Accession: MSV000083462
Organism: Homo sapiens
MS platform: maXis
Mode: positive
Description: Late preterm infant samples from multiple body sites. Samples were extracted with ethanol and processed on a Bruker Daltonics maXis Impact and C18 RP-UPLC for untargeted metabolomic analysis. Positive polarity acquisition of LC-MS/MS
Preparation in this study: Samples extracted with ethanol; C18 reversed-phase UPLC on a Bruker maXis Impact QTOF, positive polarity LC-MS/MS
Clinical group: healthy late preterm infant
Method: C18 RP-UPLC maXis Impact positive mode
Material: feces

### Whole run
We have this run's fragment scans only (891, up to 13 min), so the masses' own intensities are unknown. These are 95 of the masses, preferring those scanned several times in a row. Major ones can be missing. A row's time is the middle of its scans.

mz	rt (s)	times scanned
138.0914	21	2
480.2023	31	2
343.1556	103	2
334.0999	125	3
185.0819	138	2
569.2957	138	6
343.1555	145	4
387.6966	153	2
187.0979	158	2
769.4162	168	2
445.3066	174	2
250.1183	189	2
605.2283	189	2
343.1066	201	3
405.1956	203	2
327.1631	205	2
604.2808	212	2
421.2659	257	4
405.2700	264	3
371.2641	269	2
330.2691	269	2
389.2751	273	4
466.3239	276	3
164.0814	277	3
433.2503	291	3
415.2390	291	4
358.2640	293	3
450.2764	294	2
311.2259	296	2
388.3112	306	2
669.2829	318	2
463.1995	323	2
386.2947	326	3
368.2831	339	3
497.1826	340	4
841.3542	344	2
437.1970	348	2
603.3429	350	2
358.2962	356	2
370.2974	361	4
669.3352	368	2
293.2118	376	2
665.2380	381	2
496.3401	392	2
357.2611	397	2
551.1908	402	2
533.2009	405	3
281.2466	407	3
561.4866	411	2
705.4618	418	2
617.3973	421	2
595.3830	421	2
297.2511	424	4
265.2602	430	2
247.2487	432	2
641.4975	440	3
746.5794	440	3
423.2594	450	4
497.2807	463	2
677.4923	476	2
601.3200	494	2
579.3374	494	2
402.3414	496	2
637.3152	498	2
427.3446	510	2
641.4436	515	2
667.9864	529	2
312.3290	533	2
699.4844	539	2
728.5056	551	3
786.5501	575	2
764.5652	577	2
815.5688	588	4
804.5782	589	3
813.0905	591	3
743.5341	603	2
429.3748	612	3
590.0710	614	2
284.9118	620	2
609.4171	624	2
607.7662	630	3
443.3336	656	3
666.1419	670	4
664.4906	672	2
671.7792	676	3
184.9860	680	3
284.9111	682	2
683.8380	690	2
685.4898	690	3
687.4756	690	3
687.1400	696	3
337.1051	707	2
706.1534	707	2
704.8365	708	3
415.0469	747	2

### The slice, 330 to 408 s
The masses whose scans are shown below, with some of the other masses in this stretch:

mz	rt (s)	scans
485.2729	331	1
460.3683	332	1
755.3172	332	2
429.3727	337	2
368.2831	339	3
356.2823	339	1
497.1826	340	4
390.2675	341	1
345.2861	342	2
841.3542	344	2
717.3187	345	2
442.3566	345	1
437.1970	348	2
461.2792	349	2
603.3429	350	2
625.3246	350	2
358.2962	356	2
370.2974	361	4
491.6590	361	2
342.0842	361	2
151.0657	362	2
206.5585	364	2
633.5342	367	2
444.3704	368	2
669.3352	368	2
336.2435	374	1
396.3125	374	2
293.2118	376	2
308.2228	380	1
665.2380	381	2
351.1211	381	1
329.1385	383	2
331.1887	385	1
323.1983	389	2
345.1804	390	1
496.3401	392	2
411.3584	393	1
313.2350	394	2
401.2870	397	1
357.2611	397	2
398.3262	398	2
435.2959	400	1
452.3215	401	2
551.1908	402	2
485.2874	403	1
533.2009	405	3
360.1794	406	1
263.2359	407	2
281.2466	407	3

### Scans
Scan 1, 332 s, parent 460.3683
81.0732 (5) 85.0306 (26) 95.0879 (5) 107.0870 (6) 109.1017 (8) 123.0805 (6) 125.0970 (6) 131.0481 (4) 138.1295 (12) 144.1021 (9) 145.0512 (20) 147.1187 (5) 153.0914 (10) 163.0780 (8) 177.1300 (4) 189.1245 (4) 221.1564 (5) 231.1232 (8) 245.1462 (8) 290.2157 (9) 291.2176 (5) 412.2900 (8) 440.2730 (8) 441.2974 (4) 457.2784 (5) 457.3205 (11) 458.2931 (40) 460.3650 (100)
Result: Low-mass fragments fit 125.0970 C8H13O+, 109.1017 C8H13+. Formula: undetermined. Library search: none.

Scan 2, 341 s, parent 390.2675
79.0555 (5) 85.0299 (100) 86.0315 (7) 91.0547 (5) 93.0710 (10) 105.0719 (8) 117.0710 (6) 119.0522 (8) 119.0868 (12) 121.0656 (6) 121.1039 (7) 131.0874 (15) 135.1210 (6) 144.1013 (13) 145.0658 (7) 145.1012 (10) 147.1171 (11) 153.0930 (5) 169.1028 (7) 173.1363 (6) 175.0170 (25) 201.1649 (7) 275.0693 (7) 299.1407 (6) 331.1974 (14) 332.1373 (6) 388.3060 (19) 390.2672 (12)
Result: Ion formula probably C23H36NO4+. A better scan would help confirm this. Some main peaks are unassigned, so the spectrum may be mixed.

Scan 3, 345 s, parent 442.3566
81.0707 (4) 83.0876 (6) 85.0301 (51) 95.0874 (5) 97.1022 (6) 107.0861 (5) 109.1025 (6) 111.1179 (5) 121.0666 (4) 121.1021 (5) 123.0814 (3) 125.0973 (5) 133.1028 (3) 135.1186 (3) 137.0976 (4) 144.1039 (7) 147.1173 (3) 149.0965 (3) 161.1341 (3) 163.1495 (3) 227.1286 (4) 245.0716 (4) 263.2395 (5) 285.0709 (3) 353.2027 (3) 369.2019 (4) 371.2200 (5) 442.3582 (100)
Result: Low-mass fragments fit 163.1495 C12H19+, 147.1173 C11H15+, 125.0973 C8H13O+, 123.0814 C8H11O+, 121.1021 C9H13+, 111.1179 C8H15+, 109.1025 C8H13+, 107.0861 C8H11+, 97.1022 C7H13+, 81.0707 C6H9+. Formula: undetermined. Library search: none.

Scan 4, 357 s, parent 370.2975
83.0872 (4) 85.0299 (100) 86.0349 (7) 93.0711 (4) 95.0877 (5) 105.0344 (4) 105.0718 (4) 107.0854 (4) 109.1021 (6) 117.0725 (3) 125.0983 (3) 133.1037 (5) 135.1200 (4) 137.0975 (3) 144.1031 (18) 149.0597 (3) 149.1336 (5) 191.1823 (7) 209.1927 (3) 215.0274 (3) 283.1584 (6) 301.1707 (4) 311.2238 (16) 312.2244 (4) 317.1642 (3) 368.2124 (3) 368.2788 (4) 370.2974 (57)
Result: Fragments are those of a acylcarnitine. Mass fits CAR 14:1, C21H39NO4, as [M+H]+. Double-bond position and branching are not determined.
Peak assignments: 105.0344 C7H5O+; 109.1021 C8H13+; 144.1031 C7H14NO2+; 149.1336 C11H17+; 311.2238 C18H31O4+ (loss of C3H9N); 370.2974 C21H40NO4+ (precursor)

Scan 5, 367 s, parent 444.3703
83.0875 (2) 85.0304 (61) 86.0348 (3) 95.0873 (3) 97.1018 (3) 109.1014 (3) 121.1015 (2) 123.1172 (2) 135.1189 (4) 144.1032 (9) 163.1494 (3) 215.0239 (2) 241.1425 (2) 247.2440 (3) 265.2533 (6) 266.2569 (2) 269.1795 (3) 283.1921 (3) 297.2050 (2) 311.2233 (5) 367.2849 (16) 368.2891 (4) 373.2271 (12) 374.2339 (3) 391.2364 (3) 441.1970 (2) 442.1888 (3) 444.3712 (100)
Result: Composition C25H50NO5+; not identified further. A better scan would help confirm this.

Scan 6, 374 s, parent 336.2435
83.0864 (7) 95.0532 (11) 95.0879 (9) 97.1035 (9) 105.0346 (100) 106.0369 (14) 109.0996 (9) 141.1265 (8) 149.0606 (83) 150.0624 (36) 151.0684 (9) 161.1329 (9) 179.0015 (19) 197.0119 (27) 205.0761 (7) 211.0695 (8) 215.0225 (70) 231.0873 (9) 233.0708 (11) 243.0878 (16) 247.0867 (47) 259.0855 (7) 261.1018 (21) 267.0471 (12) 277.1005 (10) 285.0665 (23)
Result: Low-mass fragments fit 161.1329 C12H17+, 83.0864 C6H11+. Formula: undetermined. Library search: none.

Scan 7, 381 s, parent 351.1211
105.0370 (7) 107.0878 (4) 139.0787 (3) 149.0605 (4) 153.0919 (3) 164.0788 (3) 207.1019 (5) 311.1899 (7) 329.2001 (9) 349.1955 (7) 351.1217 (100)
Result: Ion formula probably C21H19O5+. A better scan would help confirm this.

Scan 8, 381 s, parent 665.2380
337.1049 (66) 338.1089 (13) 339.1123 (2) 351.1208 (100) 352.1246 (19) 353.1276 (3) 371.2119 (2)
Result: Formula candidates: C25H42N2NaO17+ 0.13. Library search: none.

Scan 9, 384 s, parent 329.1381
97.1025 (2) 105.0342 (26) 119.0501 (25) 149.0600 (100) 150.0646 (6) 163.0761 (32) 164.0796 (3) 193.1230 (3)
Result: Tentatively 2-(2-benzoyloxyethoxy)ethyl 4-methylbenzoate, Cc1ccc(C(=O)OCCOCCOC(=O)c2ccccc2)cc1 (C19H20O5, [M+H]+). Confidence 0.61. Likely class: Benzene and substituted derivatives.
Peak assignments: 105.0342 C7H5O+; 119.0501 C8H7O+; 149.0600 C9H9O2+ (loss of C10H12O3); 163.0761 C10H11O2+ (loss of C9H10O3)
Possible structures for C19H20O5 [M+H]+ (probability): 2-(2-benzoyloxyethoxy)ethyl 4-methylbenzoate, Cc1ccc(C(=O)OCCOCCOC(=O)c2ccccc2)cc1: 0.61; none of these: 0.39

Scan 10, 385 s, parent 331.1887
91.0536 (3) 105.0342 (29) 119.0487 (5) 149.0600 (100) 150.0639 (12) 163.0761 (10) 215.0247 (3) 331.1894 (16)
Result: Tentatively 2-(2-heptoxyethoxy)ethyl benzoate, CCCCCCCOCCOCCOC(=O)c1ccccc1 (C18H28O4, [M+Na]+). Confidence 0.58.
Peak assignments: 105.0342 C7H5O+; 119.0487 C8H7O+; 149.0600 C9H9O2+ (loss of C9H19NaO2); 163.0761 C10H11O2+ (loss of C8H17NaO2); 331.1894 C18H28NaO4+ (precursor)
Possible structures for C18H28O4 [M+Na]+ (probability): 2-(2-heptoxyethoxy)ethyl benzoate, CCCCCCCOCCOCCOC(=O)c1ccccc1: 0.58; none of these: 0.42

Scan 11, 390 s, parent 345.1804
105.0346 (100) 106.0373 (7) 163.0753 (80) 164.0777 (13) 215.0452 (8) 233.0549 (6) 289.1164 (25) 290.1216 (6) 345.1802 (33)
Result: C15H31NaO5P+; most likely C15H31O5P as [M+Na]+. No structure assigned. Confidence 0.73. Likely class: Organic phosphonic acids and derivatives. A better scan would help confirm this.
Peak assignments: 105.0346 C7H5O+; 163.0753 C10H11O2+; 215.0452 C7H13NaO4P+ (loss of C8H18O); 233.0549 C7H15NaO5P+ (loss of C8H16); 289.1164 C11H23NaO5P+ (loss of C4H8); 345.1802 C15H31NaO5P+ (precursor)
Possible structures for C15H31O5P [M+Na]+ (probability): butyl 3-dibutoxyphosphorylpropanoate, CCCCOC(=O)CCP(=O)(OCCCC)OCCCC: 0.33; butyl 2-dibutoxyphosphorylpropanoate, CCCCOC(=O)C(C)P(=O)(OCCCC)OCCCC: 0.05; none of these: 0.62

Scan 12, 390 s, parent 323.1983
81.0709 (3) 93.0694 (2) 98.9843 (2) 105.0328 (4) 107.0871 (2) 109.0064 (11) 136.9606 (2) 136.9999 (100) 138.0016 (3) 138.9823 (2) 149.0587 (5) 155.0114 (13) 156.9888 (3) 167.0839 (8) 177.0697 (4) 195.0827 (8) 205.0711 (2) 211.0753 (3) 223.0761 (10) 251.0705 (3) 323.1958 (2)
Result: Appears at about the same time as scan 11, and the two masses fit one molecule, C15H31O5P, as [M+Na]+ there and [M+H]+ here. Tentatively butyl 3-dibutoxyphosphorylpropanoate, CCCCOC(=O)CCP(=O)(OCCCC)OCCCC (C15H31O5P, [M+H]+). Confidence 0.68. Likely class: Organic phosphonic acids and derivatives.
Peak assignments: 105.0328 C7H5O+; 136.9999 C3H6O4P+ (loss of C12H26O); 155.0114 C3H8O5P+ (loss of C12H24); 167.0839 C6H16O3P+ (loss of C9H16O2); 323.1958 C15H32O5P+ (precursor)
Possible structures for C15H31O5P [M+H]+ (probability): butyl 3-dibutoxyphosphorylpropanoate, CCCCOC(=O)CCP(=O)(OCCCC)OCCCC: 0.68; none of these: 0.32

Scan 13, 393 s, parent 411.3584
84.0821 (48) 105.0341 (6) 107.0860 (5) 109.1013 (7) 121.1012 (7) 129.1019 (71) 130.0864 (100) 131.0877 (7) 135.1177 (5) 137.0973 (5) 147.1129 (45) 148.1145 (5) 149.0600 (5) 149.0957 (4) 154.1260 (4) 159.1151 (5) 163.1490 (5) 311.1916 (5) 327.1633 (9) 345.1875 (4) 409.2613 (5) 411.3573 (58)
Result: Likely the lipid FA 18:1 amide of lysine (C24H46N2O3, [M+H]+). Confidence 0.76.
Peak assignments: 84.0821 C5H10N+; 105.0341 C7H5O+; 107.0860 C8H11+; 109.1013 C8H13+; 121.1012 C9H13+; 129.1019 C6H13N2O+; 130.0864 C6H12NO2+; 135.1177 C10H15+; 137.0973 C9H13O+; 147.1129 C6H15N2O2+; 149.0600 C9H9O2+; 163.1490 C12H19+; 411.3573 C24H47N2O3+ (precursor)

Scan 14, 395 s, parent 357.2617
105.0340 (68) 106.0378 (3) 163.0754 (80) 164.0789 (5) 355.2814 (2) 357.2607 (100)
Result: Formula candidates: C20H37O5+ 0.27; C18H38NaO5+ 0.11. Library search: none.

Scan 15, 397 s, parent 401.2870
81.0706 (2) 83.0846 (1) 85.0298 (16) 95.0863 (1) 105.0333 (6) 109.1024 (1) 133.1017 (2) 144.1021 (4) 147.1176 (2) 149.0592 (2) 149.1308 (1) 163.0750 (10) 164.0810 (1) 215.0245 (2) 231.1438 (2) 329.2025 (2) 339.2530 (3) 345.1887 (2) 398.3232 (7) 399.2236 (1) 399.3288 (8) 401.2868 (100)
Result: Ion formula probably C18H37N6O4+. The call may need more than this one scan.

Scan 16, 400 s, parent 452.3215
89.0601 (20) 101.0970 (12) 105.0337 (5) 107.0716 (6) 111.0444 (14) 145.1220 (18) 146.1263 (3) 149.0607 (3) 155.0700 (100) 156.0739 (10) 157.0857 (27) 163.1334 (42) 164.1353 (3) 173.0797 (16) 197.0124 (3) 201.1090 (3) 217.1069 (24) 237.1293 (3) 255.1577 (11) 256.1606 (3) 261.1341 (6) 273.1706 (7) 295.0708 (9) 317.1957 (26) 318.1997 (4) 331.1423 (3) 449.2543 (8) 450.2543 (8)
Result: Tentatively Bis[2-(2-butoxyethoxy)ethyl] hexandioate, CCCCOCCOCCOC(=O)CCCCC(=O)OCCOCCOCCCC (C22H42O8, [M+NH4]+). Confidence 0.67.
Peak assignments: 89.0601 C4H9O2+; 101.0970 C6H13O+; 105.0337 C7H5O+; 107.0716 C4H11O3+; 111.0444 C6H7O2+; 145.1220 C8H17O2+; 155.0700 C8H11O3+; 157.0857 C8H13O3+; 163.1334 C8H19O3+; 217.1069 C10H17O5+
Possible structures for C22H42O8 [M+NH4]+ (probability): Bis[2-(2-butoxyethoxy)ethyl] hexandioate, CCCCOCCOCCOC(=O)CCCCC(=O)OCCOCCOCCCC: 0.67; bis[2-[2-(2-methylpropoxy)ethoxy]ethyl] hexanedioate, CC(C)COCCOCCOC(=O)CCCCC(=O)OCCOCCOCC(C)C: 0.05; none of these: 0.28

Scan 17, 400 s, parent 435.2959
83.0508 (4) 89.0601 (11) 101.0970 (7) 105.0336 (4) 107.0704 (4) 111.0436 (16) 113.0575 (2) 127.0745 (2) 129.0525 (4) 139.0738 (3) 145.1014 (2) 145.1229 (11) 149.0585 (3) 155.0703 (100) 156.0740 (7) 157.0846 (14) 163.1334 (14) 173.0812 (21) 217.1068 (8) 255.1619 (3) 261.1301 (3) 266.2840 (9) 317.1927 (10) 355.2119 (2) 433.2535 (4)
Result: Appears at about the same time as scan 16, and together they fit one molecule, C22H42O8, as [M+NH4]+ there and [M+H]+ here. Tentative: Bis[2-(2-butoxyethoxy)ethyl] hexandioate (C22H42O8, [M+H]+), CCCCOCCOCCOC(=O)CCCCC(=O)OCCOCCOCCCC, or a close isomer.
Peak assignments: 89.0601 C4H9O2+; 101.0970 C6H13O+; 107.0704 C4H11O3+; 111.0436 C6H7O2+; 145.1229 C8H17O2+; 155.0703 C8H11O3+; 163.1334 C8H19O3+; 173.0812 C8H13O4+; 217.1068 C10H17O5+

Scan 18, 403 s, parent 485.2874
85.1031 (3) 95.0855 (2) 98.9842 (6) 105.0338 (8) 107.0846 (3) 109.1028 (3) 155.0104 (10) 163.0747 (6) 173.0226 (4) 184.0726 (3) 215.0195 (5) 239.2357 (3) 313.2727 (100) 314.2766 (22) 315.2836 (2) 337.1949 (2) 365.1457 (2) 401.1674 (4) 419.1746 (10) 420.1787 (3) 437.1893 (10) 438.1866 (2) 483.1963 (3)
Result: Likely the lipid LPG 16:0 (C22H45O9P, [M+H]+). Confidence 0.90.
Peak assignments: 98.9842 H4O4P+; 105.0338 C7H5O+; 155.0104 C3H8O5P+; 163.0747 C10H11O2+; 313.2727 C19H37O3+ (loss of C3H9O6P)

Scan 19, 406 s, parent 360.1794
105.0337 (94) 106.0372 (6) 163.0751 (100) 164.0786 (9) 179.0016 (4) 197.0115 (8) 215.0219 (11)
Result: Tentatively Di(propylene glycol) dibenzoate, CC(COCC(C)OC(=O)c1ccccc1)OC(=O)c1ccccc1 (C20H22O5, [M+NH4]+). Confidence 0.62. Likely class: Benzene and substituted derivatives.
Peak assignments: 105.0337 C7H5O+; 163.0751 C10H11O2+ (loss of C10H15NO3)
Possible structures for C20H22O5 [M+NH4]+ (probability): Di(propylene glycol) dibenzoate, CC(COCC(C)OC(=O)c1ccccc1)OC(=O)c1ccccc1: 0.62; 2-(2-benzoyloxypropoxy)propyl benzoate, CC(COC(=O)c1ccccc1)OCC(C)OC(=O)c1ccccc1: 0.14; 2-(1-benzoyloxypropan-2-yloxy)propyl benzoate, CC(COC(=O)c1ccccc1)OC(C)COC(=O)c1ccccc1: 0.06; 3-(3-benzoyloxypropoxy)propyl benzoate, O=C(OCCCOCCCOC(=O)c1ccccc1)c1ccccc1: 0.04; none of these: 0.14

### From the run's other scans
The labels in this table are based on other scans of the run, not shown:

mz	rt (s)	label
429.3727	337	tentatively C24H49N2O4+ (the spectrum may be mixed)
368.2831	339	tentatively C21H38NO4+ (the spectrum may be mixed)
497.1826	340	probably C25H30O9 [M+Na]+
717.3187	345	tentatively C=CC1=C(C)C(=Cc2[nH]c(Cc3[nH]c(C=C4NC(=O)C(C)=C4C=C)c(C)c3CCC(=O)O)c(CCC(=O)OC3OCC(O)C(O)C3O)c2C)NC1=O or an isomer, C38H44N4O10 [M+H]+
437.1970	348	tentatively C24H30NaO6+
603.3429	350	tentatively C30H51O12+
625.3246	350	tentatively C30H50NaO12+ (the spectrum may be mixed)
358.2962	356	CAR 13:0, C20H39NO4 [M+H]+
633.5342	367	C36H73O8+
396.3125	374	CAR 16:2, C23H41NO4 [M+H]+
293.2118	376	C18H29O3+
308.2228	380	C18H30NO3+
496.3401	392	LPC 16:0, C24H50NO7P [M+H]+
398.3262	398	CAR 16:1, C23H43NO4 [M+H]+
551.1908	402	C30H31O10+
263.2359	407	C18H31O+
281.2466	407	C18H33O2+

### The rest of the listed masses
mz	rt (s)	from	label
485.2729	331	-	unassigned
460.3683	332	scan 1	unassigned
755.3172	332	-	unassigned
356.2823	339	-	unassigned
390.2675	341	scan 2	tentatively C23H36NO4+ (the spectrum may be mixed)
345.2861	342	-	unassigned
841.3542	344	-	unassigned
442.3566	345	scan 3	unassigned
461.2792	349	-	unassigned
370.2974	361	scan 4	CAR 14:1, C21H39NO4 [M+H]+
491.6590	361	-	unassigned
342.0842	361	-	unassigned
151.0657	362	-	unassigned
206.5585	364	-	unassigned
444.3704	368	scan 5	probably C25H50NO5+
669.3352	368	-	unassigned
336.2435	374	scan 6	unassigned
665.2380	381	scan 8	unassigned
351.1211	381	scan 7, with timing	tentatively C21H19O5+, though it may just be [M+Na]+ of the molecule that gives 329.1385 (tentatively 2-(2-benzoyloxyethoxy)ethyl 4-methylbenzoate), usually a lab contaminant
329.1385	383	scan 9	tentatively 2-(2-benzoyloxyethoxy)ethyl 4-methylbenzoate, C19H20O5 [M+H]+, usually a lab contaminant
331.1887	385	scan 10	tentatively 2-(2-heptoxyethoxy)ethyl benzoate, C18H28O4 [M+Na]+, usually a lab contaminant
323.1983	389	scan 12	tentatively butyl 3-dibutoxyphosphorylpropanoate, C15H31O5P [M+H]+, usually a lab contaminant
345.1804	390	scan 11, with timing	probably [M+Na]+ of the molecule that gives 323.1983 (tentatively butyl 3-dibutoxyphosphorylpropanoate), usually a lab contaminant
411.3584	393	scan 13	likely FA 18:1 amide of lysine, C24H46N2O3 [M+H]+
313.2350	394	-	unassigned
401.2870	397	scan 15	tentatively C18H37N6O4+
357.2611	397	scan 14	unassigned
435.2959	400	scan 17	tentatively Bis[2-(2-butoxyethoxy)ethyl] hexandioate or an isomer, C22H42O8 [M+H]+, usually a lab contaminant
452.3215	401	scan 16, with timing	probably [M+NH4]+ of the molecule that gives 435.2959 (tentatively Bis[2-(2-butoxyethoxy)ethyl] hexandioate or an isomer), usually a lab contaminant
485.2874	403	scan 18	likely LPG 16:0, C22H45O9P [M+H]+
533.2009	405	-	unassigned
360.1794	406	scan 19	tentatively Di(propylene glycol) dibenzoate, C20H22O5 [M+NH4]+, usually a lab contaminant

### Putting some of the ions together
- At 389 s, 2 masses probably come from one molecule, tentatively butyl 3-dibutoxyphosphorylpropanoate (C15H31O5P), usually a lab contaminant: 323.1983 [M+H]+ and 345.1804 [M+Na]+.
- At 400 s, 2 masses probably come from one molecule, tentatively Bis[2-(2-butoxyethoxy)ethyl] hexandioate or an isomer (C22H42O8), usually a lab contaminant: 435.2959 [M+H]+ and 452.3215 [M+NH4]+.